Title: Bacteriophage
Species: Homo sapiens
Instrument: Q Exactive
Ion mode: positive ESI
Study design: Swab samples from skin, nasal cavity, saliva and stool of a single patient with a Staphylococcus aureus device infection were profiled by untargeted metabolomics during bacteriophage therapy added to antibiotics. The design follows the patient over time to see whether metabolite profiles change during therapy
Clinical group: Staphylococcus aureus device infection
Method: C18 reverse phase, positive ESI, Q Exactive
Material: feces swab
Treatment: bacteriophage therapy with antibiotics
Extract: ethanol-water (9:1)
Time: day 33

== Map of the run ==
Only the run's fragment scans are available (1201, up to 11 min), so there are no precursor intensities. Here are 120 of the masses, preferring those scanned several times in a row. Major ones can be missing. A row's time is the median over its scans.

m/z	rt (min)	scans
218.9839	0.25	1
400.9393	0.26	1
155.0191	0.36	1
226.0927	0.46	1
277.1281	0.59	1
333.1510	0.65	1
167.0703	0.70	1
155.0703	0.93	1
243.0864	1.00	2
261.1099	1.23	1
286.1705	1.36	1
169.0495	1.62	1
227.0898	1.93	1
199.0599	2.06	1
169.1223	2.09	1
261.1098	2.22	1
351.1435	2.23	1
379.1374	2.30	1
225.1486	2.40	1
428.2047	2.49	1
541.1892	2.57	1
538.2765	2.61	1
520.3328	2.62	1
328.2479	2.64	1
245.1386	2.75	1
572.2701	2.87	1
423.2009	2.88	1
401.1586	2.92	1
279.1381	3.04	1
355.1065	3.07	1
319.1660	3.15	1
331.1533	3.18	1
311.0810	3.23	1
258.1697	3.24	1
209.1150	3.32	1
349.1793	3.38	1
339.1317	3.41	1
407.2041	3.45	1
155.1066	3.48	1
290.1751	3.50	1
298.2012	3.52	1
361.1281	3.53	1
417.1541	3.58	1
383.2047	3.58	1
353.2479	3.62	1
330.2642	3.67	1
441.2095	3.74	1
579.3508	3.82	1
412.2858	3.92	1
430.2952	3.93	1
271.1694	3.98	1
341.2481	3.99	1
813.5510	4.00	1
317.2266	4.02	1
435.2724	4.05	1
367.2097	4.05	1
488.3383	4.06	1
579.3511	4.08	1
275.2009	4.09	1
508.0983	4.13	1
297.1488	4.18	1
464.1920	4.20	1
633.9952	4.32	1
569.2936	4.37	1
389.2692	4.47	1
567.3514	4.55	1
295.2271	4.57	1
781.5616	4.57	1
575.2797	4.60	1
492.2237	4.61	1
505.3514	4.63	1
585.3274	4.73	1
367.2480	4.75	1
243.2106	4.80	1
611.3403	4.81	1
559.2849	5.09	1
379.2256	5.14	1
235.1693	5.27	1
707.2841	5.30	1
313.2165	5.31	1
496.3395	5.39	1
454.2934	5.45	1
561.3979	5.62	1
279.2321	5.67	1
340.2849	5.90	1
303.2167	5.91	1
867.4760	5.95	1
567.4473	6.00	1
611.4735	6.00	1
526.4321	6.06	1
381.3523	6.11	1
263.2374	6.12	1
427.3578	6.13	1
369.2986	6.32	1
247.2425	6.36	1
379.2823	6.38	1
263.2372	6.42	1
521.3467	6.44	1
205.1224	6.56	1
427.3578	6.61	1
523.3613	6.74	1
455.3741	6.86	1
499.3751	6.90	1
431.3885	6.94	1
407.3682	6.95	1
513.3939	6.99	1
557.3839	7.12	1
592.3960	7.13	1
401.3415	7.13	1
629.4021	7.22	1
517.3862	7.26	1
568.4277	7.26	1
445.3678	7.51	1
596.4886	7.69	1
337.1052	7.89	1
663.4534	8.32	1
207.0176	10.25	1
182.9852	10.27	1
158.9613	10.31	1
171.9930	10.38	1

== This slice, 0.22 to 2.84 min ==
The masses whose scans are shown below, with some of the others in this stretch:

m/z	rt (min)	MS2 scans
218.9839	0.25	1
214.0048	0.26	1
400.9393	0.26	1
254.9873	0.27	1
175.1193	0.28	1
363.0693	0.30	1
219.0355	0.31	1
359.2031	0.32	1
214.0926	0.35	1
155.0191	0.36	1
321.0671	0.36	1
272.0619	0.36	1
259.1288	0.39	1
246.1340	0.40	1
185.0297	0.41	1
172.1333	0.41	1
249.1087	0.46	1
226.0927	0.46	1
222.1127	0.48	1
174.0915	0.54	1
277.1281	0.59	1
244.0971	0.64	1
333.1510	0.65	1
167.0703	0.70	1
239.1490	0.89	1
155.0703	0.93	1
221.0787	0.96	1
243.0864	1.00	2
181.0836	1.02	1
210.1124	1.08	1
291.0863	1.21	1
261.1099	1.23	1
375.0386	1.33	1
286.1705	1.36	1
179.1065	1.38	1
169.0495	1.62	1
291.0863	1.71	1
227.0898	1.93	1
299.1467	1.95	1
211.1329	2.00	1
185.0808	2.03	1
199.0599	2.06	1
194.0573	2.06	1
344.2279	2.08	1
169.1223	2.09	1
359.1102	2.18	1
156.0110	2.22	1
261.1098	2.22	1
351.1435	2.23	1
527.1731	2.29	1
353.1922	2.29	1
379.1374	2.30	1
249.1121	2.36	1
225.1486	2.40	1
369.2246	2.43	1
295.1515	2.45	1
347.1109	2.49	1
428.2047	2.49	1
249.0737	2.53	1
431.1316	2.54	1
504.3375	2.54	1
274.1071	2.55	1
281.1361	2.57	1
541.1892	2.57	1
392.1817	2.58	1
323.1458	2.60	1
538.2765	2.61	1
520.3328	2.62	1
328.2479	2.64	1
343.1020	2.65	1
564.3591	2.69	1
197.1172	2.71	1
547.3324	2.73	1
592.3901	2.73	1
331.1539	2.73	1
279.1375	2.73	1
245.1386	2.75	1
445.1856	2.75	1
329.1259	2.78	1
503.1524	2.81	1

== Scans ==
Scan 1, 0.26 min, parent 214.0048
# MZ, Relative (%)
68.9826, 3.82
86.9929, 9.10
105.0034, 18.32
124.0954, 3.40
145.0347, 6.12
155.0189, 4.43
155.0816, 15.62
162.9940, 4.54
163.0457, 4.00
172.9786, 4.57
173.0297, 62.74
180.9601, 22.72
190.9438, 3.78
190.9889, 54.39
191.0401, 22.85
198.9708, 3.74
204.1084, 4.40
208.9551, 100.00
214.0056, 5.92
Reads as inorganic or metal-containing ion. Confidence 0.80.

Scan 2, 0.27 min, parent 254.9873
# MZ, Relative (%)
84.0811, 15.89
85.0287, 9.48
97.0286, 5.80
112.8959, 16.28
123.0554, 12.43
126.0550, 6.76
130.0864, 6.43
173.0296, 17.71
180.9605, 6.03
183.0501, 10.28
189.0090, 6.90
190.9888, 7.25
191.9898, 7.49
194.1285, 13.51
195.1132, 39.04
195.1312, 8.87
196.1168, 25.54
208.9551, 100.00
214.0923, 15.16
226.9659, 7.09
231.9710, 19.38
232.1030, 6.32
Unknown.

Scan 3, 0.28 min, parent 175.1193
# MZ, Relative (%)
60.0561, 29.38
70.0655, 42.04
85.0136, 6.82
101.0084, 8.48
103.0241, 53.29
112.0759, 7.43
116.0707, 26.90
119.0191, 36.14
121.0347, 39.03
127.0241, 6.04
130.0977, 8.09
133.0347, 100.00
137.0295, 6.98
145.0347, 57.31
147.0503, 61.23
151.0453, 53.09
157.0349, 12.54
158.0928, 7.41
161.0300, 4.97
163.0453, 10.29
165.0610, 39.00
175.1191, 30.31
The ion is C6H15N4O2+.

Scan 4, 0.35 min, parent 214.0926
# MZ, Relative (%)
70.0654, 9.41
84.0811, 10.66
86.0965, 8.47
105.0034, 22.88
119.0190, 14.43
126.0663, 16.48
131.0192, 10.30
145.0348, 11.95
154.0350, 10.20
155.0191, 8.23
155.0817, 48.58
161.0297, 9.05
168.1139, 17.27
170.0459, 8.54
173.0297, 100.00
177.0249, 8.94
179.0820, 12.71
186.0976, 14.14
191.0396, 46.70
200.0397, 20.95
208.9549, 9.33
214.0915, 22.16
Neutral losses: CO to 186.0976. Small ions: 126.0663 C5H8N3O+.

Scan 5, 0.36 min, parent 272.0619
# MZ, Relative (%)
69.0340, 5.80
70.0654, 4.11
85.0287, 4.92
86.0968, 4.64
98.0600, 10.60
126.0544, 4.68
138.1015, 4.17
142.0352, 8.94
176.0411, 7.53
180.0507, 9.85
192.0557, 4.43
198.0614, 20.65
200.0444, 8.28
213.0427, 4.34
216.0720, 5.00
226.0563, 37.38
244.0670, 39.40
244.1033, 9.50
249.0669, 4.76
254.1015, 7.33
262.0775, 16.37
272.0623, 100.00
Formula candidates: C8H18NO5S2+ 0.10. Neutral losses: CO to 244.0670, CH2O2 to 226.0563, C2H2O3 to 198.0614. Small ions: 70.0654 C4H8N+, 69.0340 C4H5O+.

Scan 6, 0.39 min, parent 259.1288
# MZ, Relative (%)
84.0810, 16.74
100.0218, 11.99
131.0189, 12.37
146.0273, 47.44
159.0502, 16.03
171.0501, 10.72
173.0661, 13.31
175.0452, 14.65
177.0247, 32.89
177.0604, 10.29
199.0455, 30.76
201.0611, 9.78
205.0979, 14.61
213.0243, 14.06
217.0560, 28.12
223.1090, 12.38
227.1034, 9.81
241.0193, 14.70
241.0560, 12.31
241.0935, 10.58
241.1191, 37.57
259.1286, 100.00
Neutral losses: H2O to 241.1191, CH4O to 227.1034, 3 H2O to 205.0979. Small ions: 84.0810 C5H10N+.

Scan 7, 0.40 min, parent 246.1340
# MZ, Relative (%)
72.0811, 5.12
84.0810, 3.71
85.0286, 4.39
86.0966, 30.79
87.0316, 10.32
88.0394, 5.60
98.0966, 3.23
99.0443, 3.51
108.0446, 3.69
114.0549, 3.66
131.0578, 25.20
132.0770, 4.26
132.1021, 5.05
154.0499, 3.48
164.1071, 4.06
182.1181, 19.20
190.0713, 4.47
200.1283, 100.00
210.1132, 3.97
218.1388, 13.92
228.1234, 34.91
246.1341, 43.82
The ion is C11H20NO5+. Confidence 1.00. Class: Carboxylic acids and derivatives.
Peak formulas, by exact mass:
- 246.1341 = C11H20NO5+ (precursor)
- 228.1234 = C11H18NO4+ (loss of H2O)
- 218.1388 = C10H20NO4+ (loss of CO)
- 200.1283 = C10H18NO3+ (loss of CH2O2)
- 190.0713 = C7H12NO5+ (loss of C4H8)
- 182.1181 = C10H16NO2+ (loss of CH2O2 + H2O)
- 164.1071 = C10H14NO+
- 132.1021 = C6H14NO2+
- 88.0394 = C3H6NO2+
- 86.0966 = C5H12N+
- 85.0286 = C4H5O2+
- 72.0811 = C4H10N+

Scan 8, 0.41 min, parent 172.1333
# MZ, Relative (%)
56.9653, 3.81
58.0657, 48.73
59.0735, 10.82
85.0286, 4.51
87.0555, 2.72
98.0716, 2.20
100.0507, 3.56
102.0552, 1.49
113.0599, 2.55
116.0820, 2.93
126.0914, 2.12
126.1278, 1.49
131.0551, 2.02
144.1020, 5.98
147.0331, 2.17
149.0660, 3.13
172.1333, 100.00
The ion is C9H18NO2+. Confidence 0.99.
Peak formulas, by exact mass:
- 172.1333 = C9H18NO2+ (precursor)
- 144.1020 = C7H14NO2+ (loss of C2H4)
- 126.0914 = C7H12NO+ (loss of C2H6O)
- 113.0599 = C6H9O2+ (loss of C3H9N)
- 85.0286 = C4H5O2+ (loss of C5H13N)
- 58.0657 = C3H8N+
Ranked candidates for C9H18NO2 [M]+:
- [(E)-4-ethoxy-4-oxobut-2-enyl]-trimethylazanium, CCOC(=O)C=CC[N+](C)(C)C: 45%
- 2-ethoxycarbonylprop-2-enyl(trimethyl)azanium, C=C(C[N+](C)(C)C)C(=O)OCC: 3%
- other: 52%

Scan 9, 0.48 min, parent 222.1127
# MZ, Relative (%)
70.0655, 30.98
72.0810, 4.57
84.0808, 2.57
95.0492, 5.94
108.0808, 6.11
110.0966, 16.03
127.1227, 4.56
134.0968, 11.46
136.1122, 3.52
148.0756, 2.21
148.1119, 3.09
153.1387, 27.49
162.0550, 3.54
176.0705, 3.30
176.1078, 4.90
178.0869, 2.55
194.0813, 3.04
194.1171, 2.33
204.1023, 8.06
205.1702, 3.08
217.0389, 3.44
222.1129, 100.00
The ion is C12H16NO3+. Confidence 0.97.
Peak formulas, by exact mass:
- 222.1129 = C12H16NO3+ (precursor)
- 204.1023 = C12H14NO2+ (loss of H2O)
- 194.1171 = C11H16NO2+ (loss of CO)
- 194.0813 = C10H12NO3+ (loss of C2H4)
- 178.0869 = C10H12NO2+ (loss of C2H4O)
- 176.1078 = C11H14NO+ (loss of CH2O2)
- 176.0705 = C10H10NO2+ (loss of C2H6O)
- 162.0550 = C9H8NO2+ (loss of C3H8O)
- 148.1119 = C10H14N+ (loss of C2H2O3)
- 148.0756 = C9H10NO+ (loss of C3H6O2)
- 136.1122 = C9H14N+ (loss of C3H2O3)
- 134.0968 = C9H12N+ (loss of C3H4O3)
- 110.0966 = C7H12N+
- 108.0808 = C7H10N+
- 95.0492 = C6H7O+
- 84.0808 = C5H10N+
- 72.0810 = C4H10N+
- 70.0655 = C4H8N+

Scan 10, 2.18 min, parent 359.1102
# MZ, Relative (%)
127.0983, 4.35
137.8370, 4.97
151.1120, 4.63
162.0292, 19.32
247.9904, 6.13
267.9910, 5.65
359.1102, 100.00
Small ions: 151.1120 C10H15O+, 127.0983 C5H11N4+.

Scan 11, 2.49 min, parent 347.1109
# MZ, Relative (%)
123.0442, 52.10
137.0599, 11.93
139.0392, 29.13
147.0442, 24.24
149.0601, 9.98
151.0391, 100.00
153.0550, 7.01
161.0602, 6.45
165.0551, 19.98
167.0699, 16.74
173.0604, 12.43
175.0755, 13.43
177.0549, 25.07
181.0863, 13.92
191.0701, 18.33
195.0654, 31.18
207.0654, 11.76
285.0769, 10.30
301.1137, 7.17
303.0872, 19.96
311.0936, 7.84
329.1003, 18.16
C18H19O7+; most likely C18H18O7 as [M+H]+. No structure assigned. Confidence 0.74.
Peak formulas, by exact mass:
- 303.0872 = C16H15O6+ (loss of C2H4O)
- 285.0769 = C16H13O5+ (loss of C2H6O2)
- 207.0654 = C11H11O4+
- 195.0654 = C10H11O4+
- 191.0701 = C11H11O3+
- 181.0863 = C10H13O3+
- 177.0549 = C10H9O3+
- 175.0755 = C11H11O2+
- 173.0604 = C11H9O2+
- 167.0699 = C9H11O3+
- 165.0551 = C9H9O3+
- 161.0602 = C10H9O2+
- 153.0550 = C8H9O3+
- 151.0391 = C8H7O3+
- 149.0601 = C9H9O2+
- 147.0442 = C9H7O2+
- 139.0392 = C7H7O3+
- 137.0599 = C8H9O2+
- 123.0442 = C7H7O2+

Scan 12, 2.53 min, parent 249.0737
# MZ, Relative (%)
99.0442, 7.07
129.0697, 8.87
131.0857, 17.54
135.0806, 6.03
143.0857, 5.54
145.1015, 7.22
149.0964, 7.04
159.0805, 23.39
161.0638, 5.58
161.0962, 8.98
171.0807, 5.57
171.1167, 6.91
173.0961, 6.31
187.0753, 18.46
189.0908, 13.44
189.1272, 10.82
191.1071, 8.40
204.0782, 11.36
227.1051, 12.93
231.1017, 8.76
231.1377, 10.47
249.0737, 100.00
Tentative composition C11H14NaO5+. This ion alone may not settle the call.

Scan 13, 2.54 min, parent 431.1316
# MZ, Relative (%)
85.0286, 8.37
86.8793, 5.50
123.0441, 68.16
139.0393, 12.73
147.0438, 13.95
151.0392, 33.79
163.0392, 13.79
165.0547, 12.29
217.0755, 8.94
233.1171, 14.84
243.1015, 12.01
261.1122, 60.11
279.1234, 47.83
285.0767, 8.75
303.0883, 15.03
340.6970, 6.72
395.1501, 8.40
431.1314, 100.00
Tentative composition C20H24NaO9+. Confidence 0.61.
Peak formulas, by exact mass:
- 431.1314 = C20H24NaO9+ (precursor)
- 285.0767 = C16H13O5+
- 279.1234 = C15H19O5+
- 261.1122 = C15H17O4+
- 243.1015 = C15H15O3+
- 233.1171 = C14H17O3+
- 165.0547 = C9H9O3+
- 163.0392 = C9H7O3+
- 151.0392 = C8H7O3+
- 147.0438 = C9H7O2+
- 139.0393 = C7H7O3+
- 123.0441 = C7H7O2+
- 85.0286 = C4H5O2+

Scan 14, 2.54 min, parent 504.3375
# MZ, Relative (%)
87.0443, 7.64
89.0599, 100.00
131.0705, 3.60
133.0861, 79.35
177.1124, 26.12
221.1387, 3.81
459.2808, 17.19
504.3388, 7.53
Tentatively CCOCCOCCOCCOCCOCCOCCOCCOCCOCCOCCO (C22H46O11, [M+NH4]+). Confidence 0.64. Class: Organooxygen compounds.
Peak formulas, by exact mass:
- 504.3388 = C22H50NO11+ (precursor)
- 459.2808 = C20H43O11+ (loss of C2H7N)
- 177.1124 = C8H17O4+
- 133.0861 = C6H13O3+
- 89.0599 = C4H9O2+
- 87.0443 = C4H7O2+
Ranked candidates for C22H46O11 [M+NH4]+:
- CCOCCOCCOCCOCCOCCOCCOCCOCCOCCOCCO: 64%
- OCCOCCOCCOCCOCCCCOCCOCCOCCOCCOCCO: 3%
- other: 33%

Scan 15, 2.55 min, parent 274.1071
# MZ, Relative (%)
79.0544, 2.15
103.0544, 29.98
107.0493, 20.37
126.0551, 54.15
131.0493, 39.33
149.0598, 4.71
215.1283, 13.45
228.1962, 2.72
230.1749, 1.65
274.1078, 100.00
The ion is C15H16NO4+. A better scan would help confirm this. Confidence 0.96.
Peak formulas, by exact mass:
- 274.1078 = C15H16NO4+ (precursor)
- 149.0598 = C9H9O2+
- 131.0493 = C9H7O+
- 126.0551 = C6H8NO2+
- 107.0493 = C7H7O+
- 103.0544 = C8H7+
Ranked candidates for C15H15NO4 [M+H]+:
- Cc1cc(O)cc(=O)n1C(Cc1ccccc1)C(=O)O: 17%
- Cc1c(O)c(=O)ccn1C(Cc1ccccc1)C(=O)O: 14%
- other: 69%

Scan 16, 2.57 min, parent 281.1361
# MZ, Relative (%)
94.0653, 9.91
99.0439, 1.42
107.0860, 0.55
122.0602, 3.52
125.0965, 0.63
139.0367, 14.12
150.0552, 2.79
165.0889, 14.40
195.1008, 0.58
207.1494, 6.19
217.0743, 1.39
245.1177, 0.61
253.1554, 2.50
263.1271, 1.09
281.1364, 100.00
C13H22NaO5+; most likely C13H22O5 as [M+Na]+. No structure assigned. A better scan would help confirm this. Confidence 0.76.
Peak formulas, by exact mass:
- 281.1364 = C13H22NaO5+ (precursor)
- 165.0889 = C8H14NaO2+
- 139.0367 = C5H8NaO3+
- 125.0965 = C8H13O+
- 99.0439 = C5H7O2+

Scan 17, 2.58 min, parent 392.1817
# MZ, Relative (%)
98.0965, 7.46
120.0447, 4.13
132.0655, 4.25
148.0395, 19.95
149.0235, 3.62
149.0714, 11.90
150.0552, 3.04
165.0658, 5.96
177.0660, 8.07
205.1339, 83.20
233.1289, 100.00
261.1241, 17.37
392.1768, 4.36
Tentative composition C19H26N3O6+. Confidence 0.88.
Peak formulas, by exact mass:
- 261.1241 = C14H17N2O3+
- 233.1289 = C13H17N2O2+
- 205.1339 = C12H17N2O+
- 177.0660 = C9H9N2O2+
- 165.0658 = C8H9N2O2+
- 149.0714 = C8H9N2O+
- 148.0395 = C8H6NO2+
- 132.0655 = C5H10NO3+
- 120.0447 = C7H6NO+
- 98.0965 = C6H12N+

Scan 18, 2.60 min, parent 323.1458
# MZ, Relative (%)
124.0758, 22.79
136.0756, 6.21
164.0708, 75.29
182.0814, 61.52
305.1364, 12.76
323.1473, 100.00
The ion is C15H24NaO6+. A better scan would help confirm this. Some main peaks are unassigned, so the spectrum may be mixed.

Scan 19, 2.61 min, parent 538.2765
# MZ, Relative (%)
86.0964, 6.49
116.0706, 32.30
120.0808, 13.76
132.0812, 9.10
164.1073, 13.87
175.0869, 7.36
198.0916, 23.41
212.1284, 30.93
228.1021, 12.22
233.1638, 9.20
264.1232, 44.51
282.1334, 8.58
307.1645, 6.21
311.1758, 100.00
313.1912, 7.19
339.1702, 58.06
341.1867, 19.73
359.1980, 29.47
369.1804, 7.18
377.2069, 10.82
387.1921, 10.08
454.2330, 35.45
C26H40N3O9+; most likely C26H39N3O9 as [M+H]+. No structure assigned. A better scan would help confirm this. Confidence 0.71.
Peak formulas, by exact mass:
- 454.2330 = C25H32N3O5+
- 387.1921 = C21H27N2O5+
- 377.2069 = C20H29N2O5+
- 359.1980 = C20H27N2O4+
- 341.1867 = C20H25N2O3+
- 313.1912 = C19H25N2O2+
- 311.1758 = C19H23N2O2+
- 307.1645 = C16H23N2O4+
- 282.1334 = C14H20NO5+
- 264.1232 = C14H18NO4+
- 228.1021 = C14H14NO2+
- 212.1284 = C11H18NO3+
- 198.0916 = C13H12NO+
- 175.0869 = C10H11N2O+
- 164.1073 = C10H14NO+
- 132.0812 = C9H10N+
- 120.0808 = C8H10N+
- 116.0706 = C5H10NO2+
- 86.0964 = C5H12N+

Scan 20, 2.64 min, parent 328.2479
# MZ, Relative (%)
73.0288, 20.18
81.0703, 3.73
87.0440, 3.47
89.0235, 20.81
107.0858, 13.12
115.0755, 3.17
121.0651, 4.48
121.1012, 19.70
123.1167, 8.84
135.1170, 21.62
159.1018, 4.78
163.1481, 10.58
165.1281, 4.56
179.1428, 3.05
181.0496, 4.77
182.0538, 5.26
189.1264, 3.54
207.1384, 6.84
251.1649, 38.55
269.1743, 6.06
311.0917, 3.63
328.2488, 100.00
Tentative composition C18H34NO4+. Confidence 0.87.
Peak formulas, by exact mass:
- 328.2488 = C18H34NO4+ (precursor)
- 269.1743 = C15H25O4+ (loss of C3H9N)
- 251.1649 = C15H23O3+
- 179.1428 = C12H19O+
- 165.1281 = C11H17O+
- 163.1481 = C12H19+
- 159.1018 = C8H15O3+
- 135.1170 = C10H15+
- 123.1167 = C9H15+
- 121.1012 = C9H13+
- 121.0651 = C8H9O+
- 115.0755 = C6H11O2+
- 107.0858 = C8H11+
- 89.0235 = C3H5O3+
- 87.0440 = C4H7O2+
- 81.0703 = C6H9+
- 73.0288 = C3H5O2+

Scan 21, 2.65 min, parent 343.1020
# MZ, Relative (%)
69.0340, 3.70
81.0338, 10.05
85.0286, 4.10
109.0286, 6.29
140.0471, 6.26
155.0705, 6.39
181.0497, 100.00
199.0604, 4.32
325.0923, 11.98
[M+H-H2O]+ of C15H20O10; a weak lead is COc1cc(C(=O)OCC2OC(O)C(O)C(O)C2O)cc(OC)c1O or something close to it. Confidence 0.59. Class: Tannins.
Peak formulas, by exact mass:
- 325.0923 = C15H17O8+ (loss of H2O)
- 199.0604 = C9H11O5+
- 181.0497 = C9H9O4+
- 155.0705 = C8H11O3+
- 109.0286 = C6H5O2+
- 85.0286 = C4H5O2+
- 81.0338 = C5H5O+

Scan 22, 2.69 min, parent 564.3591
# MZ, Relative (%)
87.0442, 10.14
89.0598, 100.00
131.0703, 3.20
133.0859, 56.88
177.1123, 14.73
C24H50O13, seen as [M+NH4]+. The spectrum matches dodecaethylene glycol, O(CCO)CCOCCOCCOCCOCCOCCOCCOCCOCCOCCOCCO (MSI level 2). Belongs to Organic oxygen compounds > Organooxygen compounds.
Peak formulas, by exact mass:
- 177.1123 = C8H17O4+ (piece *CCOCCOCCOCCO)
- 133.0859 = C6H13O3+ (piece *CCOCCOCCO)
- 131.0703 = C6H11O3+
- 89.0598 = C4H9O2+ (piece *CCOCCO)
- 87.0442 = C4H7O2+

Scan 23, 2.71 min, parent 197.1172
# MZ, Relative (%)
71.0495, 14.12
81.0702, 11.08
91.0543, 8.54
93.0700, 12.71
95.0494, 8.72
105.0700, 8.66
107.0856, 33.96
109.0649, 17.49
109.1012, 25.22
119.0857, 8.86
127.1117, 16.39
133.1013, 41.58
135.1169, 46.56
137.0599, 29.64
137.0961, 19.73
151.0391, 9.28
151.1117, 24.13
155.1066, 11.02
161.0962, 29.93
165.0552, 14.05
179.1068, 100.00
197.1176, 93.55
Likely Loliolide, CC1(C)CC(O)CC2(C)OC(=O)C=C12 (C11H16O3, [M+H]+). Confidence 0.82. Class: Benzofurans.
Peak formulas, by exact mass:
- 197.1176 = C11H17O3+ (precursor)
- 179.1068 = C11H15O2+ (loss of H2O)
- 161.0962 = C11H13O+ (loss of 2 H2O)
- 155.1066 = C9H15O2+ (loss of C2H2O)
- 151.1117 = C10H15O+ (loss of CH2O2)
- 137.0961 = C9H13O+ (loss of C2H4O2)
- 137.0599 = C8H9O2+ (loss of C3H8O)
- 135.1169 = C10H15+ (loss of CH2O3)
- 133.1013 = C10H13+ (loss of CH2O2 + H2O)
- 127.1117 = C8H15O+ (loss of C3H2O2)
- 119.0857 = C9H11+ (loss of C2H6O3)
- 109.1012 = C8H13+ (loss of C3H4O3)
- 109.0649 = C7H9O+ (loss of C4H8O2)
- 107.0856 = C8H11+ (loss of C3H6O3)
- 105.0700 = C8H9+ (loss of C3H8O3)
- 95.0494 = C6H7O+
- 93.0700 = C7H9+
- 91.0543 = C7H7+
- 81.0702 = C6H9+
- 71.0495 = C4H7O+
Ranked candidates for C11H16O3 [M+H]+:
- Loliolide, CC1(C)CC(O)CC2(C)OC(=O)C=C12: 82%
- other: 18%

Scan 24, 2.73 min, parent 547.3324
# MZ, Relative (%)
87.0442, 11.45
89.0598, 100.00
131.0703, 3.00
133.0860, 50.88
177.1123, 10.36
Comes out with scan 22, and the two masses fit one molecule, C24H50O13, as [M+NH4]+ there and [M+H]+ here. Tentatively dodecaethylene glycol, OCCOCCOCCOCCOCCOCCOCCOCCOCCOCCOCCOCCO (C24H50O13, [M+H]+). Confidence 0.60. Class: Organooxygen compounds.
Peak formulas, by exact mass:
- 177.1123 = C8H17O4+
- 133.0860 = C6H13O3+
- 89.0598 = C4H9O2+
- 87.0442 = C4H7O2+
Ranked candidates for C24H50O13 [M+H]+:
- dodecaethylene glycol, OCCOCCOCCOCCOCCOCCOCCOCCOCCOCCOCCOCCO: 60%
- other: 40%

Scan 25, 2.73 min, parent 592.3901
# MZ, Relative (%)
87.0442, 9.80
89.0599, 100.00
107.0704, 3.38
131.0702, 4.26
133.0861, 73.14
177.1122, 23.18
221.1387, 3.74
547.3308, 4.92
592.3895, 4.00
C26H58NO13+; most likely C26H54O13 as [M+NH4]+. No structure assigned. Confidence 0.77. Class: Organooxygen compounds.
Peak formulas, by exact mass:
- 592.3895 = C26H58NO13+ (precursor)
- 177.1122 = C8H17O4+
- 133.0861 = C6H13O3+
- 131.0702 = C6H11O3+
- 89.0599 = C4H9O2+
- 87.0442 = C4H7O2+
Ranked candidates for C26H54O13 [M+NH4]+:
- CCOCCOCCOCCOCCOCCOCCOCCOCCOCCOCCOCCOCCO: 43%
- OCCOCCOCCOCCOCCOCCCCOCCOCCOCCOCCOCCOCCO: 5%
- other: 52%

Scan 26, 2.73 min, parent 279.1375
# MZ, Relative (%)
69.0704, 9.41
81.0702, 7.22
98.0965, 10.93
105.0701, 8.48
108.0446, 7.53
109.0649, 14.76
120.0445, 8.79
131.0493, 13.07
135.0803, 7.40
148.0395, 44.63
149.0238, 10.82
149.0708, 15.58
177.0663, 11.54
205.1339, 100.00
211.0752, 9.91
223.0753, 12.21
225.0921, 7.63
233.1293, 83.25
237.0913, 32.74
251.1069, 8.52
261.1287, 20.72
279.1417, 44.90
Tentative composition C19H19O2+. A better scan would help confirm this.

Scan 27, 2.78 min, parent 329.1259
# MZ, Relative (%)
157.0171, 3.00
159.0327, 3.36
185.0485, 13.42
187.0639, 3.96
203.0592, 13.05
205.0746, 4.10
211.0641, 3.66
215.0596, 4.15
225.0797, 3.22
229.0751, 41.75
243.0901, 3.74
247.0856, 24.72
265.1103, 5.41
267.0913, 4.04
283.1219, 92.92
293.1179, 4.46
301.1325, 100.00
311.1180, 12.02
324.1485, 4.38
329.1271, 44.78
Reads as metal adduct ion. Confidence 0.79.

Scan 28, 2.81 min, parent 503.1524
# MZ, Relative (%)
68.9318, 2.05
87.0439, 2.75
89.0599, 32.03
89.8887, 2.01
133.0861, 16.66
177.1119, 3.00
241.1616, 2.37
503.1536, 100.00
Small ions: 133.0861 C6H13O3+, 89.0599 C4H9O2+, 87.0439 C4H7O2+.

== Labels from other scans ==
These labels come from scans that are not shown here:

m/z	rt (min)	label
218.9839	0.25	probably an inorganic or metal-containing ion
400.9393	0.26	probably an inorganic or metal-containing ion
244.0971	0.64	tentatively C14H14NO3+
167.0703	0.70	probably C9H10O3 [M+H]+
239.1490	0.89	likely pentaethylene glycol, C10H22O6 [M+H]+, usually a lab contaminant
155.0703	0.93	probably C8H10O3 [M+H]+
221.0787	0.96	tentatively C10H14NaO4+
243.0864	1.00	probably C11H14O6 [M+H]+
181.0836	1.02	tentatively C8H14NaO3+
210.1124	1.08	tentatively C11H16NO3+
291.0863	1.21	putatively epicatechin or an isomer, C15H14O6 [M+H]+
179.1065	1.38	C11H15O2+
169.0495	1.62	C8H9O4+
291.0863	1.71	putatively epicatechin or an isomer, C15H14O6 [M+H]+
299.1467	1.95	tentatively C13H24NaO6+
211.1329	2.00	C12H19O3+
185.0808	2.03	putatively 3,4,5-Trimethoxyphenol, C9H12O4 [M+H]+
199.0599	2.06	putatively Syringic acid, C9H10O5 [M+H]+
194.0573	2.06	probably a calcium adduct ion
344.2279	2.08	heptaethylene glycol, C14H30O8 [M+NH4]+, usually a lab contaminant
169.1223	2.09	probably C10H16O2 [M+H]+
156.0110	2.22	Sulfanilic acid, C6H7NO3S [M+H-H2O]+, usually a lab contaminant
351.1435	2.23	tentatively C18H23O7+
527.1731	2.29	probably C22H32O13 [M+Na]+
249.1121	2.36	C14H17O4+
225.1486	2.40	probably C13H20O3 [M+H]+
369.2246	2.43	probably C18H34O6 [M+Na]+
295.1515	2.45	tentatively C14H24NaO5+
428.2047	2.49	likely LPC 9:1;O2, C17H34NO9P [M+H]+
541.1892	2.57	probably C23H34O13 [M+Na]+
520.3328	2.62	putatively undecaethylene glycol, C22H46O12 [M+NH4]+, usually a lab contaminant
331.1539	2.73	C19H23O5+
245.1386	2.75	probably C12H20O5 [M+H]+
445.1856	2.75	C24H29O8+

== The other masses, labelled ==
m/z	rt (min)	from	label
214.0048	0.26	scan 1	probably an inorganic or metal-containing ion
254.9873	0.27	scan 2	not assigned
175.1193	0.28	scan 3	probably C6H15N4O2+
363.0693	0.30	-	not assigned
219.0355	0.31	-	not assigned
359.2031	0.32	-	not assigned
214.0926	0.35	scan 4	not assigned
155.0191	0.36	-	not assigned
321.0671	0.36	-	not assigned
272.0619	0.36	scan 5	not assigned
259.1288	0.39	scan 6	not assigned
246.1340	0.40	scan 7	C11H20NO5+
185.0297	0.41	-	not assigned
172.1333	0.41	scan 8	C9H18NO2+
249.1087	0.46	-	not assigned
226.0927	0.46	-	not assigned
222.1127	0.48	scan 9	C12H16NO3+
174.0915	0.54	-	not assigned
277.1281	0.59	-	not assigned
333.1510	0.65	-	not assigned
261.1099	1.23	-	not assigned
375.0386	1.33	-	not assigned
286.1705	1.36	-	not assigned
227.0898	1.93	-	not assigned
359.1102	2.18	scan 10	not assigned
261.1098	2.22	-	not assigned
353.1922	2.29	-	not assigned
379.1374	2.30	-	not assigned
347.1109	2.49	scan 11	probably C18H18O7 [M+H]+
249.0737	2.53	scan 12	tentatively C11H14NaO5+
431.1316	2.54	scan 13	tentatively C20H24NaO9+
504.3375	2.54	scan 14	tentatively CCOCCOCCOCCOCCOCCOCCOCCOCCOCCOCCO, C22H46O11 [M+NH4]+, usually a lab contaminant
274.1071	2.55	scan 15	probably C15H16NO4+
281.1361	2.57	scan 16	probably C13H22O5 [M+Na]+
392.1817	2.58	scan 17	tentatively C19H26N3O6+
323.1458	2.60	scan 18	probably C15H24NaO6+ (the spectrum may be mixed)
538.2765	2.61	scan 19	probably C26H39N3O9 [M+H]+
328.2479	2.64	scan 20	tentatively C18H34NO4+
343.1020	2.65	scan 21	tentatively COc1cc(C(=O)OCC2OC(O)C(O)C(O)C2O)cc(OC)c1O or an isomer, C15H20O10 [M+H-H2O]+
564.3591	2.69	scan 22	putatively dodecaethylene glycol, C24H50O13 [M+NH4]+, usually a lab contaminant
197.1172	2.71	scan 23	likely Loliolide, C11H16O3 [M+H]+
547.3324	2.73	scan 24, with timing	probably [M+H]+ of the molecule that gives 564.3591 (putatively dodecaethylene glycol), usually a lab contaminant
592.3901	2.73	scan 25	probably C26H54O13 [M+NH4]+, in a PEG-type series, so probably a contaminant
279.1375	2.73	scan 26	tentatively C19H19O2+
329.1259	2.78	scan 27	probably a metal adduct ion
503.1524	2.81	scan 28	not assigned

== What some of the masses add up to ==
- At 2.69 min, 2 masses probably come from one molecule, putatively dodecaethylene glycol (C24H50O13), usually a lab contaminant: 564.3591 [M+NH4]+ and 547.3324 [M+H]+.